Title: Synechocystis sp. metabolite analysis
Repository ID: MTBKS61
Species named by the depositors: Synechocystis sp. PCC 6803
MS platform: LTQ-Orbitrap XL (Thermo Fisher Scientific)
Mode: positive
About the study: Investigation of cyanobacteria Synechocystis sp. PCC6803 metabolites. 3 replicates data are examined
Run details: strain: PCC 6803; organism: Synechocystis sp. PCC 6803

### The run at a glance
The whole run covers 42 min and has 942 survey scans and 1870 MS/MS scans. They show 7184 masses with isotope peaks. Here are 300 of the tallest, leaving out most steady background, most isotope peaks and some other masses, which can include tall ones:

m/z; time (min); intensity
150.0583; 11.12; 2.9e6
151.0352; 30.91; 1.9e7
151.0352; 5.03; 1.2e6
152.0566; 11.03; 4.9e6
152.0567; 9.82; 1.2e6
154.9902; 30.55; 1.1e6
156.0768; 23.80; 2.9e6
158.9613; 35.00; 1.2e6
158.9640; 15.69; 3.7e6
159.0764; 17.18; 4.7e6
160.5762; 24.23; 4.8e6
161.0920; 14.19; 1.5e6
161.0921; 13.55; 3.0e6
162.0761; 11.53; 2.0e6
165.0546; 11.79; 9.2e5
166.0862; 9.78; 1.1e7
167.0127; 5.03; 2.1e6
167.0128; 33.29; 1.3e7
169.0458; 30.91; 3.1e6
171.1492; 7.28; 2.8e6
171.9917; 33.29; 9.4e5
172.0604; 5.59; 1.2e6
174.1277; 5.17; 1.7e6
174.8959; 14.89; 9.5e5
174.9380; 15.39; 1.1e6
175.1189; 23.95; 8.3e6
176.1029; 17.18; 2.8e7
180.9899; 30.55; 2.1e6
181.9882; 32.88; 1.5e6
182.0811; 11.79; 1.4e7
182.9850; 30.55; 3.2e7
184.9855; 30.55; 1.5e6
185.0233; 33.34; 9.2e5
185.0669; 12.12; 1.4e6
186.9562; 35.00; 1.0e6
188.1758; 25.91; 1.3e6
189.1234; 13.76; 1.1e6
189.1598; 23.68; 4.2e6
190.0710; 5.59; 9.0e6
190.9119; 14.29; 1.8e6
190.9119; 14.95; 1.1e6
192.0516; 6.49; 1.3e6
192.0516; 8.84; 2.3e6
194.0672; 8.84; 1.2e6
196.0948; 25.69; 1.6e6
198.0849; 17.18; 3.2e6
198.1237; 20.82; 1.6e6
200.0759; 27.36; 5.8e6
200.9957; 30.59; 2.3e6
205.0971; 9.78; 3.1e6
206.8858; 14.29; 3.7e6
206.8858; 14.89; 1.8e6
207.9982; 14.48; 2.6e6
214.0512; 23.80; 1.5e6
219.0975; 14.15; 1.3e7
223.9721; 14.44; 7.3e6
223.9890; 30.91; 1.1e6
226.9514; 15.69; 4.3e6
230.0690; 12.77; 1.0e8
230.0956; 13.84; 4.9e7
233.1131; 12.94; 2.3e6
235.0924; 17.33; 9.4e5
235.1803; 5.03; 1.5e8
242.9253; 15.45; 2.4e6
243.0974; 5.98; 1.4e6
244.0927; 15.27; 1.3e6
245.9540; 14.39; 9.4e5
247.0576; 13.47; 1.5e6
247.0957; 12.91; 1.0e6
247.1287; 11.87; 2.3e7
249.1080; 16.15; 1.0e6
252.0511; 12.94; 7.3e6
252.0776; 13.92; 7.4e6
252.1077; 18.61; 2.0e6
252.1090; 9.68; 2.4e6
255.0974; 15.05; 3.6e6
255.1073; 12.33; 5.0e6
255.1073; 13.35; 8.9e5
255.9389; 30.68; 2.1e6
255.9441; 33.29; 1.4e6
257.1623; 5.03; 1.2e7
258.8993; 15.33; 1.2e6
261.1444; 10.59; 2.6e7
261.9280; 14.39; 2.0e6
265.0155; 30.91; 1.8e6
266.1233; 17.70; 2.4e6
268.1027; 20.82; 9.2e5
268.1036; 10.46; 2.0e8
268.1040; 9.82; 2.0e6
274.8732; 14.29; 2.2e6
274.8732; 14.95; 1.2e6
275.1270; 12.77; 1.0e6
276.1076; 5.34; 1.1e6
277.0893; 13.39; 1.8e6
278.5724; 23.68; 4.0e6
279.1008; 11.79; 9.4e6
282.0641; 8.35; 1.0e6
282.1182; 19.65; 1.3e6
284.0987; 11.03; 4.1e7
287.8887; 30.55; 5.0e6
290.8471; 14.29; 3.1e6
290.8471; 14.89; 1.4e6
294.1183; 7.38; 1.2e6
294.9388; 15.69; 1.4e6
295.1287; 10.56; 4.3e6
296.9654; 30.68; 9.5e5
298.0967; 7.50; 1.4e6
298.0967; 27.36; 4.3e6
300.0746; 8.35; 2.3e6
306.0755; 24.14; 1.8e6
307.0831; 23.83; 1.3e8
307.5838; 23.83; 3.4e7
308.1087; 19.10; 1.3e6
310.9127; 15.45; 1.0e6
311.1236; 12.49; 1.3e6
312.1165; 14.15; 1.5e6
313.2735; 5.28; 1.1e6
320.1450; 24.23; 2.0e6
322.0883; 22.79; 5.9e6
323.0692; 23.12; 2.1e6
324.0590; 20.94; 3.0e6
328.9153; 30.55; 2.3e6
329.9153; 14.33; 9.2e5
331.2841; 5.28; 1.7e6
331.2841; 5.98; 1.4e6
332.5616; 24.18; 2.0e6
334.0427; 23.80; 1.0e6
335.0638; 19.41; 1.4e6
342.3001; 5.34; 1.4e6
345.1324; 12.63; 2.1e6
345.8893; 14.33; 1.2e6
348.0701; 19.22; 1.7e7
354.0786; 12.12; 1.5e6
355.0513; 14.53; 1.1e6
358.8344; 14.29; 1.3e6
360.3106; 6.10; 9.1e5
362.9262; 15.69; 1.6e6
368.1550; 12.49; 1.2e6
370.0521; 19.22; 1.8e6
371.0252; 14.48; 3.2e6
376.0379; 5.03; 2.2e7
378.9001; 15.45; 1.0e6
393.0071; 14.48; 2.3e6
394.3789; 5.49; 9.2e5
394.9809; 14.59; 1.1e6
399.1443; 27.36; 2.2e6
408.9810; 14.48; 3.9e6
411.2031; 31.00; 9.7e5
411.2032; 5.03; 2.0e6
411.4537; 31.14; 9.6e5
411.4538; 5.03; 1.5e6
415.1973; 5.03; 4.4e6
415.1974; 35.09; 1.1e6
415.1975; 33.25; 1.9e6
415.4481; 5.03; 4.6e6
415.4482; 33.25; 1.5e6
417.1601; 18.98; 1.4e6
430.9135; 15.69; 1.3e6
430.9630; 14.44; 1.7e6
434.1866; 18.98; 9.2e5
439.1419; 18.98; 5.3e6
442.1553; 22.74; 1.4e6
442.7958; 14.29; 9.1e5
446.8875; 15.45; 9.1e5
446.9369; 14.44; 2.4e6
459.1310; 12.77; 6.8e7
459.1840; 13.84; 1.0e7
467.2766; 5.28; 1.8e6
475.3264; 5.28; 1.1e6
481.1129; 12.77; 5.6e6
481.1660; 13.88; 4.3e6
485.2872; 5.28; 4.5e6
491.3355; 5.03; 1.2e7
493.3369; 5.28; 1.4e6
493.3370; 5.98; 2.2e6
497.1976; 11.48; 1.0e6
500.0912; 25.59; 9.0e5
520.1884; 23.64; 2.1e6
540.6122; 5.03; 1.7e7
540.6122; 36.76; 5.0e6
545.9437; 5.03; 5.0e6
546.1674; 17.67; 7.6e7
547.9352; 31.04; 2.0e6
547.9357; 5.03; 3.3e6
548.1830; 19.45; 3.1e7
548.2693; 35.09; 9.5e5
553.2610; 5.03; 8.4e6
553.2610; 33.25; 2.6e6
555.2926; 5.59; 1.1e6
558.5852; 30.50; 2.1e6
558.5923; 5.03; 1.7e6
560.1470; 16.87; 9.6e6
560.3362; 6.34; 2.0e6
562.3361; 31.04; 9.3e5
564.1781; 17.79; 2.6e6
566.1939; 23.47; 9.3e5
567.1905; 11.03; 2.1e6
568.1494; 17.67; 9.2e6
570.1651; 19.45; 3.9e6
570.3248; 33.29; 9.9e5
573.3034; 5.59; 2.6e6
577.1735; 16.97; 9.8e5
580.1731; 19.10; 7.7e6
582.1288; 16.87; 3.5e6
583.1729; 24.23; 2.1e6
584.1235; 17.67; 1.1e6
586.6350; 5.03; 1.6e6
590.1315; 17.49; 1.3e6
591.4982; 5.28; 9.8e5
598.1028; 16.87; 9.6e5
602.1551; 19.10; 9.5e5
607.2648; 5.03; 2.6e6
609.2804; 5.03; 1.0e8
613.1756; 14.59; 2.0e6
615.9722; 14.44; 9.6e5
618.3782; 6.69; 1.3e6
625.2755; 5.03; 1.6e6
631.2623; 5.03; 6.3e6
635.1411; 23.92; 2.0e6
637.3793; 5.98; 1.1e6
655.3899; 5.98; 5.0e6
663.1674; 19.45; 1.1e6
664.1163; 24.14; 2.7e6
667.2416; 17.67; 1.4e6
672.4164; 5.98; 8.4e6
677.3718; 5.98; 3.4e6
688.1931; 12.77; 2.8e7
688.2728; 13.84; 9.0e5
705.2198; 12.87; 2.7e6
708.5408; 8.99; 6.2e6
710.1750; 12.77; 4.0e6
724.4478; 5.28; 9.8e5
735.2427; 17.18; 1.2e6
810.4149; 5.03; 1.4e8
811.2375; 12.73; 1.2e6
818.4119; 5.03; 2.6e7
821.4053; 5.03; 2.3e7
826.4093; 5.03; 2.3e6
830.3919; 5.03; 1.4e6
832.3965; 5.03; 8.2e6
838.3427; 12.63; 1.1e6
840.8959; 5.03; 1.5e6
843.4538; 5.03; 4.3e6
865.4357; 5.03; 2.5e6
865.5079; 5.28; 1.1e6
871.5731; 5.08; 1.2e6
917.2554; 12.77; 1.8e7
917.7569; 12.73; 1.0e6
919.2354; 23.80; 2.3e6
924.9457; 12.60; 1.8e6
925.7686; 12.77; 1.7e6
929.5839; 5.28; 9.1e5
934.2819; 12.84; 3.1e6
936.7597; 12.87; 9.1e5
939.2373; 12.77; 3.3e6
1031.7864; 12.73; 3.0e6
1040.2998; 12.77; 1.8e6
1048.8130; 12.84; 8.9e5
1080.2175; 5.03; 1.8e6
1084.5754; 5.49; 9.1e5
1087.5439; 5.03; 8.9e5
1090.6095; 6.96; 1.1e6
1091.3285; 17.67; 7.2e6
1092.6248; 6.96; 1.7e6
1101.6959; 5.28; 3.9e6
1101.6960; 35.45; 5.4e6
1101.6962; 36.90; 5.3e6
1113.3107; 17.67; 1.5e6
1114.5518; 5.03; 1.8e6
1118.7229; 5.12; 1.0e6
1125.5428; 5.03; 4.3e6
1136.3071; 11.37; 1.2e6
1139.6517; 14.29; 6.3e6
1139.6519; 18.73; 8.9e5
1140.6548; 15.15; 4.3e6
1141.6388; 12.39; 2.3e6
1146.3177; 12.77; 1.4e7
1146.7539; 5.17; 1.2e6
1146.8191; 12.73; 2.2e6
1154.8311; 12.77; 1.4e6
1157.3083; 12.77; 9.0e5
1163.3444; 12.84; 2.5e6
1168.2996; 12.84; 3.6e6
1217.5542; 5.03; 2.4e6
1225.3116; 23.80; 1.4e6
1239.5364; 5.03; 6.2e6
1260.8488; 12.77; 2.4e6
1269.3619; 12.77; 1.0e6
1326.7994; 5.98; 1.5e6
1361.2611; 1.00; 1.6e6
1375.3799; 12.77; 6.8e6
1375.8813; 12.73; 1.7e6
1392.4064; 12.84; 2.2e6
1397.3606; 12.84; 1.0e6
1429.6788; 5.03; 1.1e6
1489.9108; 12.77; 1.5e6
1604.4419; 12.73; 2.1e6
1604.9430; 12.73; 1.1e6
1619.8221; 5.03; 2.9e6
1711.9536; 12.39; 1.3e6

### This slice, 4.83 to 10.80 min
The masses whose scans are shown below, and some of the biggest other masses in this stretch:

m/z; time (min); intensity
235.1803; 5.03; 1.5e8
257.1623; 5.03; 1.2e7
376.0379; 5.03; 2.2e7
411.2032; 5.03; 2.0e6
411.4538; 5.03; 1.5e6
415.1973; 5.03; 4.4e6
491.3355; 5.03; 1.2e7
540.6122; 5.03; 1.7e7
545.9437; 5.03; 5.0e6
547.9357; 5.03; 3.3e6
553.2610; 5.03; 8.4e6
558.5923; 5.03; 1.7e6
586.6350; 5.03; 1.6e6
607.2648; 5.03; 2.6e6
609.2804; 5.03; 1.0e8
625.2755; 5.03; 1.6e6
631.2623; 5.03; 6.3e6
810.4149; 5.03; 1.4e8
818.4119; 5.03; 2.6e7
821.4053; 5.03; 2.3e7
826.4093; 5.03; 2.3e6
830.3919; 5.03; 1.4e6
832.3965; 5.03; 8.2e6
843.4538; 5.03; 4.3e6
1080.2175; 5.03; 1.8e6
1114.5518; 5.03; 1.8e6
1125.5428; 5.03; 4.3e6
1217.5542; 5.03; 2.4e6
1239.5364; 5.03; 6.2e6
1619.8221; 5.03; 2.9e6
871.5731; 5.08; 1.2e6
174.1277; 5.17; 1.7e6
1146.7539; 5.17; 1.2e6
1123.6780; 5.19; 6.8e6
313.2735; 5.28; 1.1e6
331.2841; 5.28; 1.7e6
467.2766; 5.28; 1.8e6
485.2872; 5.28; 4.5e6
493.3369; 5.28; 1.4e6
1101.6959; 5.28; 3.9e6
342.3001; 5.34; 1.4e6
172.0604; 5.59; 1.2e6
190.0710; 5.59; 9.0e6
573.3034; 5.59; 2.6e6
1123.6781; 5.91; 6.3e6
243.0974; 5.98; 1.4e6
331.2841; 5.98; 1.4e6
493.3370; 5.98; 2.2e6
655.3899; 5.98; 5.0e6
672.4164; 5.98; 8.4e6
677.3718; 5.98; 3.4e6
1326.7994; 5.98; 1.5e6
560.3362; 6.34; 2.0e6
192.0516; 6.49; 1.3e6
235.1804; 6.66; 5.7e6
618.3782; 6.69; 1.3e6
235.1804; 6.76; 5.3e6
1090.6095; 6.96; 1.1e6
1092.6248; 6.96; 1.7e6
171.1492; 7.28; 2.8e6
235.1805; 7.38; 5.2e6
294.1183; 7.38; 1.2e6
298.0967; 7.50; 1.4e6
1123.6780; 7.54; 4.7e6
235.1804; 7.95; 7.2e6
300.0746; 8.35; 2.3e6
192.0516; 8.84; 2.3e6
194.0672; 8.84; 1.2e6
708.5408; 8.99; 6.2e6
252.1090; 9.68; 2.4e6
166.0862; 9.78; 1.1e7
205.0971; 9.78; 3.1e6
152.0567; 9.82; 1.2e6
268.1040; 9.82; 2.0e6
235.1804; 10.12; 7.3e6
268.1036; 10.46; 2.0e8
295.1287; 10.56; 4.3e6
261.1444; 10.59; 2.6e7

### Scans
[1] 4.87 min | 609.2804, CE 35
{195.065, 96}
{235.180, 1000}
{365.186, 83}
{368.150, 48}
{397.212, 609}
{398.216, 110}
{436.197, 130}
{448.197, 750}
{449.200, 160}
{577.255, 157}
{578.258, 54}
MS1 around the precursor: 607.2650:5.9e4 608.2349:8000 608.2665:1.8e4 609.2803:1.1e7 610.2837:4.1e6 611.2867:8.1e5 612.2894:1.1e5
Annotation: Reserpine, COC(=O)C1C2CC3c4[nH]c5cc(OC)ccc5c4CCN3CC2CC(OC(=O)c2cc(OC)c(OC)c(OC)c2)C1OC or a close isomer (C33H40N2O9, [M+H]+).
Ranked candidates for C33H40N2O9 [M+H]+: Reserpine, COC(=O)C1C2CC3c4[nH]c5cc(OC)ccc5c4CCN3CC2CC(OC(=O)c2cc(OC)c(OC)c(OC)c2)C1OC (0.40); Methoserpidine, COC(=O)C1C2CC3c4[nH]c5ccc(OC)cc5c4CCN3CC2CC(OC(=O)c2cc(OC)c(OC)c(OC)c2)C1OC (0.10); COC(=O)C1C(OC)C(OC(=O)c2cc(OC)c(OC)c(OC)c2)CC2CCN3CCc4c([nH]c5cc(OC)ccc45)C3C21 (0.04); none of these (0.46)
Peaks: 195.065: C10H11O4+; 235.180: C14H23N2O+; 365.186: C22H25N2O3+; 368.150: C21H22NO5+; 397.212: C23H29N2O4+; 436.197: C22H30NO8+; 448.197: C23H30NO8+; 577.255: C32H37N2O8+ (CH4O lost)

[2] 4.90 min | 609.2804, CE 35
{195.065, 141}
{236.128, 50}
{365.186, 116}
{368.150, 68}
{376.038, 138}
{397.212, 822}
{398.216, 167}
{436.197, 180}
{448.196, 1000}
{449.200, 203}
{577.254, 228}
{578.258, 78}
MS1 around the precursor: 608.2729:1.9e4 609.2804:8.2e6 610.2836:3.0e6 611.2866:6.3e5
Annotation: C33H40N2O9, seen as [M+H]+. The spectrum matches Reserpine, COC(=O)C1C2CC3c4[nH]c5cc(OC)ccc5c4CCN3CC2CC(OC(=O)c2cc(OC)c(OC)c(OC)c2)C1OC (MSI level 2). (Yohimbine alkaloids).
Peaks: 195.065: C10H11O4+ (piece *C(=O)c1cc(OC)c(OC)c(OC)c1); 236.128: C13H18NO3+; 365.186: C22H25N2O3+; 368.150: C21H22NO5+; 397.212: C23H29N2O4+; 436.197: C22H30NO8+; 448.196: C23H30NO8+; 577.254: C32H37N2O8+ (CH4O lost)

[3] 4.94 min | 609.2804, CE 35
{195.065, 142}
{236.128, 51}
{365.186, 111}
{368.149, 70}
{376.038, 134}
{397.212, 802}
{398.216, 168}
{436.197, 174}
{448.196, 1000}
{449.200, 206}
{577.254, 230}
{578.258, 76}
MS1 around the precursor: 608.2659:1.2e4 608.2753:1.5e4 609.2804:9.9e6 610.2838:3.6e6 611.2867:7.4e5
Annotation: C33H40N2O9, seen as [M+H]+. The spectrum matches Reserpine, COC(=O)C1C2CC3c4[nH]c5cc(OC)ccc5c4CCN3CC2CC(OC(=O)c2cc(OC)c(OC)c(OC)c2)C1OC (MSI level 2). Class: Alkaloids and derivatives / Yohimbine alkaloids.
Peaks: 195.065: C10H11O4+ (piece *C(=O)c1cc(OC)c(OC)c(OC)c1); 236.128: C13H18NO3+; 365.186: C22H25N2O3+; 368.149: C21H22NO5+; 397.212: C23H29N2O4+; 436.197: C22H30NO8+; 448.196: C23H30NO8+; 577.254: C32H37N2O8+ (CH4O lost)

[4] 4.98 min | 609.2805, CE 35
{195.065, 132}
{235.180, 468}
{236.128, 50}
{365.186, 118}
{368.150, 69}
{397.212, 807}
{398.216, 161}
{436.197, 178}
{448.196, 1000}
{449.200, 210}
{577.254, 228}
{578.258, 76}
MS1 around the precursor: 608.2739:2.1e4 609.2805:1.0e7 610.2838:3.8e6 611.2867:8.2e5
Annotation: [M+H]+ of Reserpine (C33H40N2O9); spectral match. c1(OC)ccc2c3c([nH]c2c1)C1CC2C(CC(OC(=O)c4cc(OC)c(OC)c(OC)c4)C(OC)C2C(=O)OC)CN1CC3. Compound class: Alkaloids and derivatives > Yohimbine alkaloids.
Peaks: 195.065: C10H11O4+ (piece *C(=O)c1cc(OC)c(OC)c(OC)c1); 236.128: C13H18NO3+; 365.186: C22H25N2O3+; 368.150: C21H22NO5+; 397.212: C23H29N2O4+; 436.197: C22H30NO8+; 448.196: C23H30NO8+; 577.254: C32H37N2O8+ (CH4O lost)

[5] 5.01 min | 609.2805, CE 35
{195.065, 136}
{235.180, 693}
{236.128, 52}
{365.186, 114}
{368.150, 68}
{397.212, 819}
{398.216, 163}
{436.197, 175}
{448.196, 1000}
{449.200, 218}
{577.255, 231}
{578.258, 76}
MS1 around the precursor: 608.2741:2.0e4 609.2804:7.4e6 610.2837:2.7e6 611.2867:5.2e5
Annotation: Level 3: C33H40N2O9 | [M+H]+ | Reserpine or isomer | c1c(C(=O)OC2CC3CN4CCc5c([nH]c6cc(OC)ccc56)C4CC3C(C(=O)OC)C2OC)cc(OC)c(OC)c1OC. (Alkaloids and derivatives / Yohimbine alkaloids).
Peaks: 195.065: C10H11O4+; 236.128: C13H18NO3+; 365.186: C22H25N2O3+; 368.150: C21H22NO5+; 397.212: C23H29N2O4+; 436.197: C22H30NO8+; 448.196: C23H30NO8+; 577.255: C32H37N2O8+ (CH4O lost)

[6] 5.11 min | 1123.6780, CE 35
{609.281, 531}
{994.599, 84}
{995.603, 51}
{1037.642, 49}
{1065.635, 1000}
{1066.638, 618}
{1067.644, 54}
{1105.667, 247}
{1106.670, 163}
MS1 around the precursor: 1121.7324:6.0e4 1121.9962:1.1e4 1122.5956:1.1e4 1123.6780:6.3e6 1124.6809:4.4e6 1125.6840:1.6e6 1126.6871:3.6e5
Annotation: Ion formula probably C60H92N8NaO11+.

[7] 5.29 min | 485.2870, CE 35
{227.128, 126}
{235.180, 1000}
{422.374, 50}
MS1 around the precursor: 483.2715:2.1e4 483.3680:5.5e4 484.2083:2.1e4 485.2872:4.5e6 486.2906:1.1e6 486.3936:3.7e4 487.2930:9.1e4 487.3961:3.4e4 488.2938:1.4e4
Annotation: No annotation.

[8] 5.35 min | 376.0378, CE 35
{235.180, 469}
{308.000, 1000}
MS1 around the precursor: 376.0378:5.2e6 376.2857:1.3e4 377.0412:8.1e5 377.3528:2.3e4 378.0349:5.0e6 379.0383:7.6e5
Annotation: [M+H]+ of C15H16Cl3N3O2, probably Prochloraz, CCCN(CCOc1c(Cl)cc(Cl)cc1Cl)C(=O)n1ccnc1. Class: Phenol ethers.
Ranked candidates for C15H16Cl3N3O2 [M+H]+: Prochloraz, CCCN(CCOc1c(Cl)cc(Cl)cc1Cl)C(=O)n1ccnc1 (0.83); none of these (0.17)
Peaks: 308.000: C12H13Cl3NO2+ (piece *C(=O)N(CCC)CCOc1c(Cl)cc(Cl)cc1Cl)

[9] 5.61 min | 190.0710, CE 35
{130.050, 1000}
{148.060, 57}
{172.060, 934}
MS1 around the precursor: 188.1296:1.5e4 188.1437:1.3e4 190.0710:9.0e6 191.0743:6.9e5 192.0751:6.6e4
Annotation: Tentatively N-acetyl-dl-glutamic acid, CC(=O)NC(CCC(=O)O)C(=O)O or a related isomer (C7H11NO5, [M+H]+). Class: Carboxylic acids and derivatives.
Ranked candidates for C7H11NO5 [M+H]+: N-acetyl-dl-glutamic acid, CC(=O)NC(CCC(=O)O)C(=O)O (0.48); none of these (0.52)
Peaks: 130.050: C5H8NO3+ (C2H4O2 lost); 148.060: C5H10NO4+ (C2H2O lost); 172.060: C7H10NO4+ (H2O lost)

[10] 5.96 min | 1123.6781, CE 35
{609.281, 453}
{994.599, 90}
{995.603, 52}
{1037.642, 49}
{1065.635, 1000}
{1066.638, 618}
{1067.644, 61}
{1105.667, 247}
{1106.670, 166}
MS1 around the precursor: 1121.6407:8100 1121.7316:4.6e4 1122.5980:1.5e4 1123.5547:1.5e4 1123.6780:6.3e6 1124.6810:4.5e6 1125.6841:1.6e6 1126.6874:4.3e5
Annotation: Ion formula probably C60H92N8NaO11+.
Ranked candidates for C60H92N8O11 [M+Na]+: Aureobasidin A, CCC(C)C1NC(=O)C2CCCN2C(=O)C(Cc2ccccc2)N(C)C(=O)C(Cc2ccccc2)NC(=O)C(C(C)C)N(C)C(=O)C(C(C)CC)OC(=O)C(C(C)(C)O)N(C)C(=O)C(CC(C)C)NC(=O)C(C(C)C)N(C)C1=O (0.29); none of these (0.71)
Peaks: 1065.635: C57H86N8NaO10+ (C3H6O lost); 1105.667: C60H90N8NaO10+ (H2O lost)

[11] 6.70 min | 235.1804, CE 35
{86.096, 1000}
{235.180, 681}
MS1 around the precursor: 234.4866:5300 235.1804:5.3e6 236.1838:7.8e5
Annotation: Likely formula C14H22N2O ([M+H]+, ion C14H23N2O+). This scan alone may not settle the call.
Peaks: 86.096: C5H12N+; 235.180: C14H23N2O+ precursor

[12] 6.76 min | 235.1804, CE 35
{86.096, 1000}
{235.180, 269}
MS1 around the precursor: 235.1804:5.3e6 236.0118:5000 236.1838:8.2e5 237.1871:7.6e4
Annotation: Likely formula C14H22N2O ([M+H]+, ion C14H23N2O+). This scan alone may not settle the call.
Peaks: 86.096: C5H12N+; 235.180: C14H23N2O+ precursor

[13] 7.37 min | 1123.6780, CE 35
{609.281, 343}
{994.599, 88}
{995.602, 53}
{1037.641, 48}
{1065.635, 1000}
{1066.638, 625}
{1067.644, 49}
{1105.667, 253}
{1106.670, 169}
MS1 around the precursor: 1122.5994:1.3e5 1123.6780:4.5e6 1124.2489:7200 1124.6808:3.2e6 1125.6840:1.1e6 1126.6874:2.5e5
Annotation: Ion formula probably C60H92N8NaO11+.
Ranked candidates for C60H92N8O11 [M+Na]+: Aureobasidin A, CCC(C)C1NC(=O)C2CCCN2C(=O)C(Cc2ccccc2)N(C)C(=O)C(Cc2ccccc2)NC(=O)C(C(C)C)N(C)C(=O)C(C(C)CC)OC(=O)C(C(C)(C)O)N(C)C(=O)C(CC(C)C)NC(=O)C(C(C)C)N(C)C1=O (0.29); none of these (0.71)
Peaks: 1065.635: C57H86N8NaO10+ (C3H6O lost); 1067.644: C60H87N6O11+; 1105.667: C60H90N8NaO10+ (H2O lost)

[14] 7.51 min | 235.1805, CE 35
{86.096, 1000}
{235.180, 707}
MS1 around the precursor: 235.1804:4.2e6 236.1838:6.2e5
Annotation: Likely formula C14H22N2O ([M+H]+, ion C14H23N2O+).
Peaks: 86.096: C5H12N+; 235.180: C14H23N2O+ precursor

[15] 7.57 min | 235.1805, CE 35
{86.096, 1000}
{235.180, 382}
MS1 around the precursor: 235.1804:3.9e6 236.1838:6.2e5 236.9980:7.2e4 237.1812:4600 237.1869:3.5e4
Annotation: Likely formula C14H22N2O ([M+H]+, ion C14H23N2O+).
Peaks: 86.096: C5H12N+; 235.180: C14H23N2O+ precursor

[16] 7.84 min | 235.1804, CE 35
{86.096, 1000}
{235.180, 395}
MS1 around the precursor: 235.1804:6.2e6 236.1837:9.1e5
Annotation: Likely formula C14H22N2O ([M+H]+, ion C14H23N2O+). This scan alone may not settle the call.
Peaks: 86.096: C5H12N+; 235.180: C14H23N2O+ precursor

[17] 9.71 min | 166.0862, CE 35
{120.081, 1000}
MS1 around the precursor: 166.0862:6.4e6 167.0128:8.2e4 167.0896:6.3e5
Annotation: C9H11NO2, seen as [M+H]+; assigned to Phenylalanine, NC(Cc1ccccc1)C(=O)O. Class: Carboxylic acids and derivatives.
Ranked candidates for C9H11NO2 [M+H]+: Phenylalanine, NC(Cc1ccccc1)C(=O)O (0.93); none of these (0.07)
Peaks: 120.081: C8H10N+ phenylalanine immonium

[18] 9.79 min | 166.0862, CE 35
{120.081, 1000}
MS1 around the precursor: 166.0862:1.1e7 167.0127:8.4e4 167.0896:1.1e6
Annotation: C9H11NO2, seen as [M+H]+; assigned to Phenylalanine, NC(Cc1ccccc1)C(=O)O. Class: Carboxylic acids and derivatives.
Ranked candidates for C9H11NO2 [M+H]+: Phenylalanine, NC(Cc1ccccc1)C(=O)O (0.93); none of these (0.07)
Peaks: 120.081: C8H10N+ phenylalanine immonium

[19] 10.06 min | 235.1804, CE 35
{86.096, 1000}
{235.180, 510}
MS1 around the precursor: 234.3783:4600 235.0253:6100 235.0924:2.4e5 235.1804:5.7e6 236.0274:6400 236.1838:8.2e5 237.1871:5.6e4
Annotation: Likely formula C14H22N2O ([M+H]+, ion C14H23N2O+).
Peaks: 86.096: C5H12N+; 235.180: C14H23N2O+ precursor

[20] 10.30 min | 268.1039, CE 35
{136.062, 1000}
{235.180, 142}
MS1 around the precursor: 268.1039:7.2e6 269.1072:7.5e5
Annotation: Tentatively Adenosine, Nc1ncnc2c1ncn2C1OC(CO)C(O)C1O or a related isomer (C10H13N5O4, [M+H]+).
Ranked candidates for C10H13N5O4 [M+H]+: Adenosine, Nc1ncnc2c1ncn2C1OC(CO)C(O)C1O (0.26); none of these (0.74)
Peaks: 136.062: C5H6N5+

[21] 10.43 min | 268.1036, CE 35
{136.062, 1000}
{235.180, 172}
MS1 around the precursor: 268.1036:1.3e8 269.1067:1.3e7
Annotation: Tentatively Adenosine, Nc1ncnc2c1ncn2C1OC(CO)C(O)C1O or a related isomer (C10H13N5O4, [M+H]+).
Ranked candidates for C10H13N5O4 [M+H]+: Adenosine, Nc1ncnc2c1ncn2C1OC(CO)C(O)C1O (0.26); none of these (0.74)
Peaks: 136.062: C5H6N5+

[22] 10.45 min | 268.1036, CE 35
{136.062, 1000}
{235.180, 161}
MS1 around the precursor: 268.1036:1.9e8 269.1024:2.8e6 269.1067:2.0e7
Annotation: Tentatively Adenosine, Nc1ncnc2c1ncn2C1OC(CO)C(O)C1O or a related isomer (C10H13N5O4, [M+H]+).
Ranked candidates for C10H13N5O4 [M+H]+: Adenosine, Nc1ncnc2c1ncn2C1OC(CO)C(O)C1O (0.26); none of these (0.74)
Peaks: 136.062: C5H6N5+

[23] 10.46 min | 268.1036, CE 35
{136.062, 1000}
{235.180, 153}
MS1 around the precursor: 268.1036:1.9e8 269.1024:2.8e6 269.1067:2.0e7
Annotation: Tentatively Adenosine, Nc1ncnc2c1ncn2C1OC(CO)C(O)C1O or a related isomer (C10H13N5O4, [M+H]+).
Ranked candidates for C10H13N5O4 [M+H]+: Adenosine, Nc1ncnc2c1ncn2C1OC(CO)C(O)C1O (0.26); none of these (0.74)
Peaks: 136.062: C5H6N5+

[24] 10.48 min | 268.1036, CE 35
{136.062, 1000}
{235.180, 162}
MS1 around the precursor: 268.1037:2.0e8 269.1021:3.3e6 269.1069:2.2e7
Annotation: Tentatively Adenosine, Nc1ncnc2c1ncn2C1OC(CO)C(O)C1O or a related isomer (C10H13N5O4, [M+H]+).
Ranked candidates for C10H13N5O4 [M+H]+: Adenosine, Nc1ncnc2c1ncn2C1OC(CO)C(O)C1O (0.26); none of these (0.74)
Peaks: 136.062: C5H6N5+

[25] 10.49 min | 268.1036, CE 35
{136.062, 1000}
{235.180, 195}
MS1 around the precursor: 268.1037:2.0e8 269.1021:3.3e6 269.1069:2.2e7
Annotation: Tentatively Adenosine, Nc1ncnc2c1ncn2C1OC(CO)C(O)C1O or a related isomer (C10H13N5O4, [M+H]+).
Ranked candidates for C10H13N5O4 [M+H]+: Adenosine, Nc1ncnc2c1ncn2C1OC(CO)C(O)C1O (0.26); none of these (0.74)
Peaks: 136.062: C5H6N5+

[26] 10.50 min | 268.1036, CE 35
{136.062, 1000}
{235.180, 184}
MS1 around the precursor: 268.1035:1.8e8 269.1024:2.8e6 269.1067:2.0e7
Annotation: Tentatively Adenosine, Nc1ncnc2c1ncn2C1OC(CO)C(O)C1O or a related isomer (C10H13N5O4, [M+H]+).
Ranked candidates for C10H13N5O4 [M+H]+: Adenosine, Nc1ncnc2c1ncn2C1OC(CO)C(O)C1O (0.26); none of these (0.74)
Peaks: 136.062: C5H6N5+

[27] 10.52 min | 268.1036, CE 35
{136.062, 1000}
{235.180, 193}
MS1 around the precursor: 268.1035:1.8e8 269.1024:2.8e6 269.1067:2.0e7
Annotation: Tentatively Adenosine, Nc1ncnc2c1ncn2C1OC(CO)C(O)C1O or a related isomer (C10H13N5O4, [M+H]+).
Ranked candidates for C10H13N5O4 [M+H]+: Adenosine, Nc1ncnc2c1ncn2C1OC(CO)C(O)C1O (0.26); none of these (0.74)
Peaks: 136.062: C5H6N5+

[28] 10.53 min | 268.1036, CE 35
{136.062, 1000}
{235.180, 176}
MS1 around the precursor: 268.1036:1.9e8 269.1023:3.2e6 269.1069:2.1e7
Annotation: Tentatively Adenosine, Nc1ncnc2c1ncn2C1OC(CO)C(O)C1O or a related isomer (C10H13N5O4, [M+H]+).
Ranked candidates for C10H13N5O4 [M+H]+: Adenosine, Nc1ncnc2c1ncn2C1OC(CO)C(O)C1O (0.26); none of these (0.74)
Peaks: 136.062: C5H6N5+

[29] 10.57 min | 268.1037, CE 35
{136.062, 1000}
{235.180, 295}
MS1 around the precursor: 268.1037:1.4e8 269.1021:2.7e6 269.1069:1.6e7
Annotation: Tentatively Adenosine, Nc1ncnc2c1ncn2C1OC(CO)C(O)C1O or a related isomer (C10H13N5O4, [M+H]+).
Ranked candidates for C10H13N5O4 [M+H]+: Adenosine, Nc1ncnc2c1ncn2C1OC(CO)C(O)C1O (0.26); none of these (0.74)
Peaks: 136.062: C5H6N5+

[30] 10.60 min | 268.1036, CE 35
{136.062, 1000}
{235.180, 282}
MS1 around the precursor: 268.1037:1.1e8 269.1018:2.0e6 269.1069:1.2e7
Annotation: Tentatively Adenosine, Nc1ncnc2c1ncn2C1OC(CO)C(O)C1O or a related isomer (C10H13N5O4, [M+H]+).
Ranked candidates for C10H13N5O4 [M+H]+: Adenosine, Nc1ncnc2c1ncn2C1OC(CO)C(O)C1O (0.26); none of these (0.74)
Peaks: 136.062: C5H6N5+

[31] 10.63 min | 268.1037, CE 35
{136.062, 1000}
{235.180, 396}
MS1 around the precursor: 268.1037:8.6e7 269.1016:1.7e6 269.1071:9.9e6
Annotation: Tentatively Adenosine, Nc1ncnc2c1ncn2C1OC(CO)C(O)C1O or a related isomer (C10H13N5O4, [M+H]+).
Ranked candidates for C10H13N5O4 [M+H]+: Adenosine, Nc1ncnc2c1ncn2C1OC(CO)C(O)C1O (0.26); none of these (0.74)
Peaks: 136.062: C5H6N5+

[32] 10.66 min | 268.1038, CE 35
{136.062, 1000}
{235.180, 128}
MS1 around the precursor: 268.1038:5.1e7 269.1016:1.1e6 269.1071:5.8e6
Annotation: Tentatively Adenosine, Nc1ncnc2c1ncn2C1OC(CO)C(O)C1O or a related isomer (C10H13N5O4, [M+H]+).
Ranked candidates for C10H13N5O4 [M+H]+: Adenosine, Nc1ncnc2c1ncn2C1OC(CO)C(O)C1O (0.26); none of these (0.74)
Peaks: 136.062: C5H6N5+

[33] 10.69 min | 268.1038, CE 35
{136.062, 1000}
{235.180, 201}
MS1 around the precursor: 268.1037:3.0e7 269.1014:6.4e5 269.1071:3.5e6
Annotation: Tentatively Adenosine, Nc1ncnc2c1ncn2C1OC(CO)C(O)C1O or a related isomer (C10H13N5O4, [M+H]+).
Ranked candidates for C10H13N5O4 [M+H]+: Adenosine, Nc1ncnc2c1ncn2C1OC(CO)C(O)C1O (0.26); none of these (0.74)
Peaks: 136.062: C5H6N5+

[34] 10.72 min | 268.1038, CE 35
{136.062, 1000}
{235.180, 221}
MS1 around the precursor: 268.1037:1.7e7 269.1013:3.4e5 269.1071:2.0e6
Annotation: Tentatively Adenosine, Nc1ncnc2c1ncn2C1OC(CO)C(O)C1O or a related isomer (C10H13N5O4, [M+H]+).
Ranked candidates for C10H13N5O4 [M+H]+: Adenosine, Nc1ncnc2c1ncn2C1OC(CO)C(O)C1O (0.26); none of these (0.74)
Peaks: 136.062: C5H6N5+

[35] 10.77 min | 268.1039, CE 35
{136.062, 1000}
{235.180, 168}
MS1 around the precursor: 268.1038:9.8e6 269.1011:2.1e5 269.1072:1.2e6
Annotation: Tentatively Adenosine, Nc1ncnc2c1ncn2C1OC(CO)C(O)C1O or a related isomer (C10H13N5O4, [M+H]+).
Ranked candidates for C10H13N5O4 [M+H]+: Adenosine, Nc1ncnc2c1ncn2C1OC(CO)C(O)C1O (0.26); none of these (0.74)
Peaks: 136.062: C5H6N5+

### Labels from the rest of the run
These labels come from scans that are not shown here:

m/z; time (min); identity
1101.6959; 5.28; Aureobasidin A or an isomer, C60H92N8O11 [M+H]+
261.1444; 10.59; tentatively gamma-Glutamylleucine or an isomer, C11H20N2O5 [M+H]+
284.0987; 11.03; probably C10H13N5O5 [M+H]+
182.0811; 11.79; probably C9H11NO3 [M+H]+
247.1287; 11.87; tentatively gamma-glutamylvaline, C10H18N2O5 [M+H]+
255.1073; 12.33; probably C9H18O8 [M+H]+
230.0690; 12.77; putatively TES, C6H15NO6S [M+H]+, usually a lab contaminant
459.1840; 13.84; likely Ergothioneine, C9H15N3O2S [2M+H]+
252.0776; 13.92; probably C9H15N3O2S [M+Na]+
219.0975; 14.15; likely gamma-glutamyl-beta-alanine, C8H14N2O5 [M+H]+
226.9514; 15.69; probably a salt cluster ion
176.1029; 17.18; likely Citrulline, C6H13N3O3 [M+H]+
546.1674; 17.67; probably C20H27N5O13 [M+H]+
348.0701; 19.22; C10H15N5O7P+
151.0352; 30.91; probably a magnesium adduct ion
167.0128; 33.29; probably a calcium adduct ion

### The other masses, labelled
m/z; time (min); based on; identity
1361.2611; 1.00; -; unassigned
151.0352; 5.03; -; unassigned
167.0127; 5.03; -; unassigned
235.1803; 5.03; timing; probably an in-source fragment of the molecule that gives 609.2804 (Reserpine or an isomer), often an added standard
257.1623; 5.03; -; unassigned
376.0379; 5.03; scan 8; likely Prochloraz, C15H16Cl3N3O2 [M+H]+
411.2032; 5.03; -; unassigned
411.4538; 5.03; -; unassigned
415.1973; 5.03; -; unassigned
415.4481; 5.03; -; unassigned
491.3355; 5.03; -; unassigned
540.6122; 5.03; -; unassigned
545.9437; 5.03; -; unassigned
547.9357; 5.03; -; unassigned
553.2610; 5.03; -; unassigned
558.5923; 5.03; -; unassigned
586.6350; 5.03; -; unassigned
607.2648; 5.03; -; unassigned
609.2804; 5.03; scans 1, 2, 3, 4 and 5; Reserpine or an isomer, C33H40N2O9 [M+H]+, often an added standard
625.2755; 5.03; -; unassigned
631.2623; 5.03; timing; probably [M+Na]+ of the molecule that gives 609.2804 (Reserpine or an isomer), often an added standard
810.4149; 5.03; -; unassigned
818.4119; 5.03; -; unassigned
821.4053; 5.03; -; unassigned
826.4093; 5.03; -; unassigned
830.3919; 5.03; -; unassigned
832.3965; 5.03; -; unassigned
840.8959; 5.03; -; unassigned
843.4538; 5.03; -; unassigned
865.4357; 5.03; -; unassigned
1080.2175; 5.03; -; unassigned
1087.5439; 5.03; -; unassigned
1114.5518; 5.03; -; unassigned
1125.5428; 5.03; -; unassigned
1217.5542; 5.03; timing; probably [2M+H]+ of the molecule that gives 609.2804 (Reserpine or an isomer), often an added standard
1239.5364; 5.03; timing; probably [2M+Na]+ of the molecule that gives 609.2804 (Reserpine or an isomer), often an added standard
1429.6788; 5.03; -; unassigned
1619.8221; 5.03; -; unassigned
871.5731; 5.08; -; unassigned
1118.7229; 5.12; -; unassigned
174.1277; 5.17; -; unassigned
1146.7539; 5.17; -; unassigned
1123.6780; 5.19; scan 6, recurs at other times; tentatively C60H92N8NaO11+ (perhaps background, or a peak's tail)
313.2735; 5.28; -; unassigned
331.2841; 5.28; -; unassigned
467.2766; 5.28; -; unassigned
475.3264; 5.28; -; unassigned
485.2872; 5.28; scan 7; unassigned
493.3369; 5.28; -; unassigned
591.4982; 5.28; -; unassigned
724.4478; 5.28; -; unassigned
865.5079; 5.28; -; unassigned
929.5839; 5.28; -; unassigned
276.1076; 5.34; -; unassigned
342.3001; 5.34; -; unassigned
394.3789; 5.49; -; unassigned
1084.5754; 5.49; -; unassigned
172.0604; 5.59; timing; probably [M+H-H2O]+ of the molecule that gives 190.0710 (tentatively N-acetyl-dl-glutamic acid or an isomer)
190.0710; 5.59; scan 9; tentatively N-acetyl-dl-glutamic acid or an isomer, C7H11NO5 [M+H]+
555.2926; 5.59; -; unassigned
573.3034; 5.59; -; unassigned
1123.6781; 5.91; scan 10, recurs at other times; tentatively C60H92N8NaO11+ (perhaps background, or a peak's tail)
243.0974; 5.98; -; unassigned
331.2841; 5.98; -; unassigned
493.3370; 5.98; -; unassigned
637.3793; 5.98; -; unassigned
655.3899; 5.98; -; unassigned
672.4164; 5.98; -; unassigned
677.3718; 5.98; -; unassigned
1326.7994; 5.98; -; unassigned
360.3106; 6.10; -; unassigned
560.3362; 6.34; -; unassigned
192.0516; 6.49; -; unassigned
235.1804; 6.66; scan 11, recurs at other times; probably C14H22N2O [M+H]+ (perhaps background, or a peak's tail)
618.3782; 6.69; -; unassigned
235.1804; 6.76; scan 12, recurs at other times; probably C14H22N2O [M+H]+ (perhaps background, or a peak's tail)
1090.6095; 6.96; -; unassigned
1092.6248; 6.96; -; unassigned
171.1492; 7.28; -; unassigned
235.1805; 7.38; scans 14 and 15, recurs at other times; probably C14H22N2O [M+H]+ (perhaps background, or a peak's tail)
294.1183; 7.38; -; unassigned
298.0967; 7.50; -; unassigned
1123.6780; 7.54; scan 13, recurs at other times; tentatively C60H92N8NaO11+ (perhaps background, or a peak's tail)
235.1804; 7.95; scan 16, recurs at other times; probably C14H22N2O [M+H]+ (perhaps background, or a peak's tail)
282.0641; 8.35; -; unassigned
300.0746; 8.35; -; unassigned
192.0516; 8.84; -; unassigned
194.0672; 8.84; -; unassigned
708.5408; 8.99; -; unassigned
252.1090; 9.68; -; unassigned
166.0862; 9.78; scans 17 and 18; Phenylalanine, C9H11NO2 [M+H]+
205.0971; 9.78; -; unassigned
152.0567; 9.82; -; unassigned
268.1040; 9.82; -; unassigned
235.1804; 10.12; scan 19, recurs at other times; probably C14H22N2O [M+H]+ (perhaps background, or a peak's tail)
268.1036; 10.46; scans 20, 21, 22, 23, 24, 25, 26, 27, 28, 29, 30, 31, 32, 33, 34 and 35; tentatively Adenosine or an isomer, C10H13N5O4 [M+H]+
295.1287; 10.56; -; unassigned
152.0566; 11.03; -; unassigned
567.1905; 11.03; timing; probably [2M+H]+ of the molecule that gives 284.0987 (C10H13N5O5)
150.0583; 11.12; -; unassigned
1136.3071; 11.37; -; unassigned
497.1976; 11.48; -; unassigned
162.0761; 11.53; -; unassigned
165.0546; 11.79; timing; probably [M+H-NH3]+ of the molecule that gives 182.0811 (C9H11NO3)
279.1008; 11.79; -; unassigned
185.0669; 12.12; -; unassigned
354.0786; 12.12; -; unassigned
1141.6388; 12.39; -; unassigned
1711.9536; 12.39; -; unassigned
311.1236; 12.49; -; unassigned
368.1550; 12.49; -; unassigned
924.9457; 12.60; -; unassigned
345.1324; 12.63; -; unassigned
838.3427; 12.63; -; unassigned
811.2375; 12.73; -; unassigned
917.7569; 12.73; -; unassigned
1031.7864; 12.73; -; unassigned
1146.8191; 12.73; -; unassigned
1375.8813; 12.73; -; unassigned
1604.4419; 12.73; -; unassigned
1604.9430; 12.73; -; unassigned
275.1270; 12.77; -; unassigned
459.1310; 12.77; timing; probably [2M+H]+ of the molecule that gives 230.0690 (putatively TES), usually a lab contaminant
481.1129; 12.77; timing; probably [2M+Na]+ of the molecule that gives 230.0690 (putatively TES), usually a lab contaminant
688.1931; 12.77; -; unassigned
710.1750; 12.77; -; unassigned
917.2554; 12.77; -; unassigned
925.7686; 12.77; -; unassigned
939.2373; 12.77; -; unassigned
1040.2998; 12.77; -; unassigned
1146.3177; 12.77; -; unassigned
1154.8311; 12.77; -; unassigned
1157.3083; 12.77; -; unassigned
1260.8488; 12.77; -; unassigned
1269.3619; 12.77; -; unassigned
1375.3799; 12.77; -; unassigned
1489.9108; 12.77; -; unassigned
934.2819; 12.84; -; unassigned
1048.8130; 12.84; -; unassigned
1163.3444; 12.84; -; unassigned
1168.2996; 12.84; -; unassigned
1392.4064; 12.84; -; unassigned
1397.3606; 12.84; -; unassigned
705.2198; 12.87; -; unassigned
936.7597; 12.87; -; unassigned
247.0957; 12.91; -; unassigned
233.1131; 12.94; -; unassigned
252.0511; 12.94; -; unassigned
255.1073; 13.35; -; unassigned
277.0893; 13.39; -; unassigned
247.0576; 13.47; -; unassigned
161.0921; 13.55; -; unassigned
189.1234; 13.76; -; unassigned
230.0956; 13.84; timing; probably [M+H]+ of the molecule that gives 459.1840 (likely Ergothioneine)
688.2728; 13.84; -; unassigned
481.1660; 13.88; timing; probably [2M+Na]+ of the molecule that gives 459.1840 (likely Ergothioneine)
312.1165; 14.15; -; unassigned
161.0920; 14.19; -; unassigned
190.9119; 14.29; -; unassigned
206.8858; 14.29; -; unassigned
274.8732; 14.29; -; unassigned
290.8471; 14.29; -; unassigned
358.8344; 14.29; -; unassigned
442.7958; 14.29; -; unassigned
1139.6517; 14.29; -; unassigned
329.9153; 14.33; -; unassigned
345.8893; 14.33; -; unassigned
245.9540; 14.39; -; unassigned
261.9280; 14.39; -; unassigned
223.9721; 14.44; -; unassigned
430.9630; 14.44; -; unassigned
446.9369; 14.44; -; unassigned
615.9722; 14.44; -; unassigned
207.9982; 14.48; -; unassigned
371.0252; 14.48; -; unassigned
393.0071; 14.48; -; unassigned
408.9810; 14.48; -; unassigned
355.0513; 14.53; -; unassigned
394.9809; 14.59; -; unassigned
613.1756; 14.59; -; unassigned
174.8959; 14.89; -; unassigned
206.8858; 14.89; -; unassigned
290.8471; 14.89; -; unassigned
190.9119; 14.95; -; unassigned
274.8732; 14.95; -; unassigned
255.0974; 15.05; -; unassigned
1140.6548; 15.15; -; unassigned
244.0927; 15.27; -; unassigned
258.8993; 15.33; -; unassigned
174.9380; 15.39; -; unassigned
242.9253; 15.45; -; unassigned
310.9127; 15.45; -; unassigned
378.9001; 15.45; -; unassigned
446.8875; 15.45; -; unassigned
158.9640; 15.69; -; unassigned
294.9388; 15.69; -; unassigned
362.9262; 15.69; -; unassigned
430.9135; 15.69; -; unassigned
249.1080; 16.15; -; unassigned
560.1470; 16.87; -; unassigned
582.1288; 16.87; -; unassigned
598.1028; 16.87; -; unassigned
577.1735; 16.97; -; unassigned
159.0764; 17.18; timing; probably [M+H-NH3]+ of the molecule that gives 176.1029 (likely Citrulline)
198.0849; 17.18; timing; probably [M+Na]+ of the molecule that gives 176.1029 (likely Citrulline)
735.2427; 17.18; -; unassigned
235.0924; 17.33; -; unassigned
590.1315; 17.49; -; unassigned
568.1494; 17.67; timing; probably [M+Na]+ of the molecule that gives 546.1674 (C20H27N5O13)
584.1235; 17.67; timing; probably [M+K]+ of the molecule that gives 546.1674 (C20H27N5O13)
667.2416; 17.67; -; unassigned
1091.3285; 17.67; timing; probably [2M+H]+ of the molecule that gives 546.1674 (C20H27N5O13)
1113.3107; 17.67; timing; probably [2M+Na]+ of the molecule that gives 546.1674 (C20H27N5O13)
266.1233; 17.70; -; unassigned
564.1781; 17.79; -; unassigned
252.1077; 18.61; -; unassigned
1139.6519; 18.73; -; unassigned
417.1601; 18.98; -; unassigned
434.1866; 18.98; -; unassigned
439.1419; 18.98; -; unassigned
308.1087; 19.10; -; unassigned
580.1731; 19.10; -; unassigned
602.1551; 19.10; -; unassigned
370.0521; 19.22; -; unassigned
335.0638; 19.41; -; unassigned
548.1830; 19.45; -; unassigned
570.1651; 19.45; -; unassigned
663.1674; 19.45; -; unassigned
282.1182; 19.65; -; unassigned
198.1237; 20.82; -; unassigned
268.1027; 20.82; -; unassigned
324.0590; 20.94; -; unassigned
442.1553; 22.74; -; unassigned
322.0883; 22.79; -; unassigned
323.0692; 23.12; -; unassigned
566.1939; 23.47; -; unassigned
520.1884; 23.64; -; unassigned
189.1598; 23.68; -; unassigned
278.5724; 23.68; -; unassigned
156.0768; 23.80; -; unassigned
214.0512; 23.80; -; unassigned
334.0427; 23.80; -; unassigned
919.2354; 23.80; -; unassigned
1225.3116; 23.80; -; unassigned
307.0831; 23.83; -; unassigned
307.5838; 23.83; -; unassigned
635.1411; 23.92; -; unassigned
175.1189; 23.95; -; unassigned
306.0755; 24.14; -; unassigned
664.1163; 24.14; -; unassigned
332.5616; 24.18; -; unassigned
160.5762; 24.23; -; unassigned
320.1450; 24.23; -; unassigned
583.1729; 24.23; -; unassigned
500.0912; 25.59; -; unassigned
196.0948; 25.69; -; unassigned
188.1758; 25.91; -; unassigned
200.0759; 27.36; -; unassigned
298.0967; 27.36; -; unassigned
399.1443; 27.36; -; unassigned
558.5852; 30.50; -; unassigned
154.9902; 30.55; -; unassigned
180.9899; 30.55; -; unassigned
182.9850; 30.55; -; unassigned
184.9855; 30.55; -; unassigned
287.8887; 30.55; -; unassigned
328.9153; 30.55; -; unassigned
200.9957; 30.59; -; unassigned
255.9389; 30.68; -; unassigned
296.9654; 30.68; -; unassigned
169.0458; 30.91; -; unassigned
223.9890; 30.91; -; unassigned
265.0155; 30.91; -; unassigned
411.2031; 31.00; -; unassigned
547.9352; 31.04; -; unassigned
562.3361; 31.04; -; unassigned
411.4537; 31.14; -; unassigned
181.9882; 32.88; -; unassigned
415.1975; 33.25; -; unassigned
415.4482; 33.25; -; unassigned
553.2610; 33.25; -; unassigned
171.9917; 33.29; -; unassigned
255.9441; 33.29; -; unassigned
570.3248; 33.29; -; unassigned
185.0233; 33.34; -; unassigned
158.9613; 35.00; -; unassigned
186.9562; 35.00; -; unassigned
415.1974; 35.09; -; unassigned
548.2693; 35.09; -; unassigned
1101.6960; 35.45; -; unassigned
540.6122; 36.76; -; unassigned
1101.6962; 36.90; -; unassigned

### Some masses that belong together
- At 5.03 min, 5 masses probably come from one molecule, Reserpine or an isomer (C33H40N2O9), often an added standard: 609.2804 [M+H]+, 631.2623 [M+Na]+, 1217.5542 [2M+H]+, 1239.5364 [2M+Na]+ and 235.1803 fragment.
- At 5.59 min, 2 masses probably come from one molecule, tentatively N-acetyl-dl-glutamic acid or an isomer (C7H11NO5): 190.0710 [M+H]+ and 172.0604 [M+H-H2O]+.
- At 11.03 min, 2 masses probably come from one molecule, C10H13N5O5: 284.0987 [M+H]+ and 567.1905 [2M+H]+.
- At 11.79 min, 2 masses probably come from one molecule, C9H11NO3: 182.0811 [M+H]+ and 165.0546 [M+H-NH3]+.
- At 12.77 min, 3 masses probably come from one molecule, putatively TES (C6H15NO6S), usually a lab contaminant: 230.0690 [M+H]+, 459.1310 [2M+H]+ and 481.1129 [2M+Na]+.
- At 13.84 min, 3 masses probably come from one molecule, likely Ergothioneine (C9H15N3O2S): 459.1840 [2M+H]+, 230.0956 [M+H]+ and 481.1660 [2M+Na]+.
- At 17.18 min, 3 masses probably come from one molecule, likely Citrulline (C6H13N3O3): 176.1029 [M+H]+, 198.0849 [M+Na]+ and 159.0764 [M+H-NH3]+.
- At 17.67 min, 5 masses probably come from one molecule, C20H27N5O13: 546.1674 [M+H]+, 568.1494 [M+Na]+, 584.1235 [M+K]+, 1091.3285 [2M+H]+ and 1113.3107 [2M+Na]+.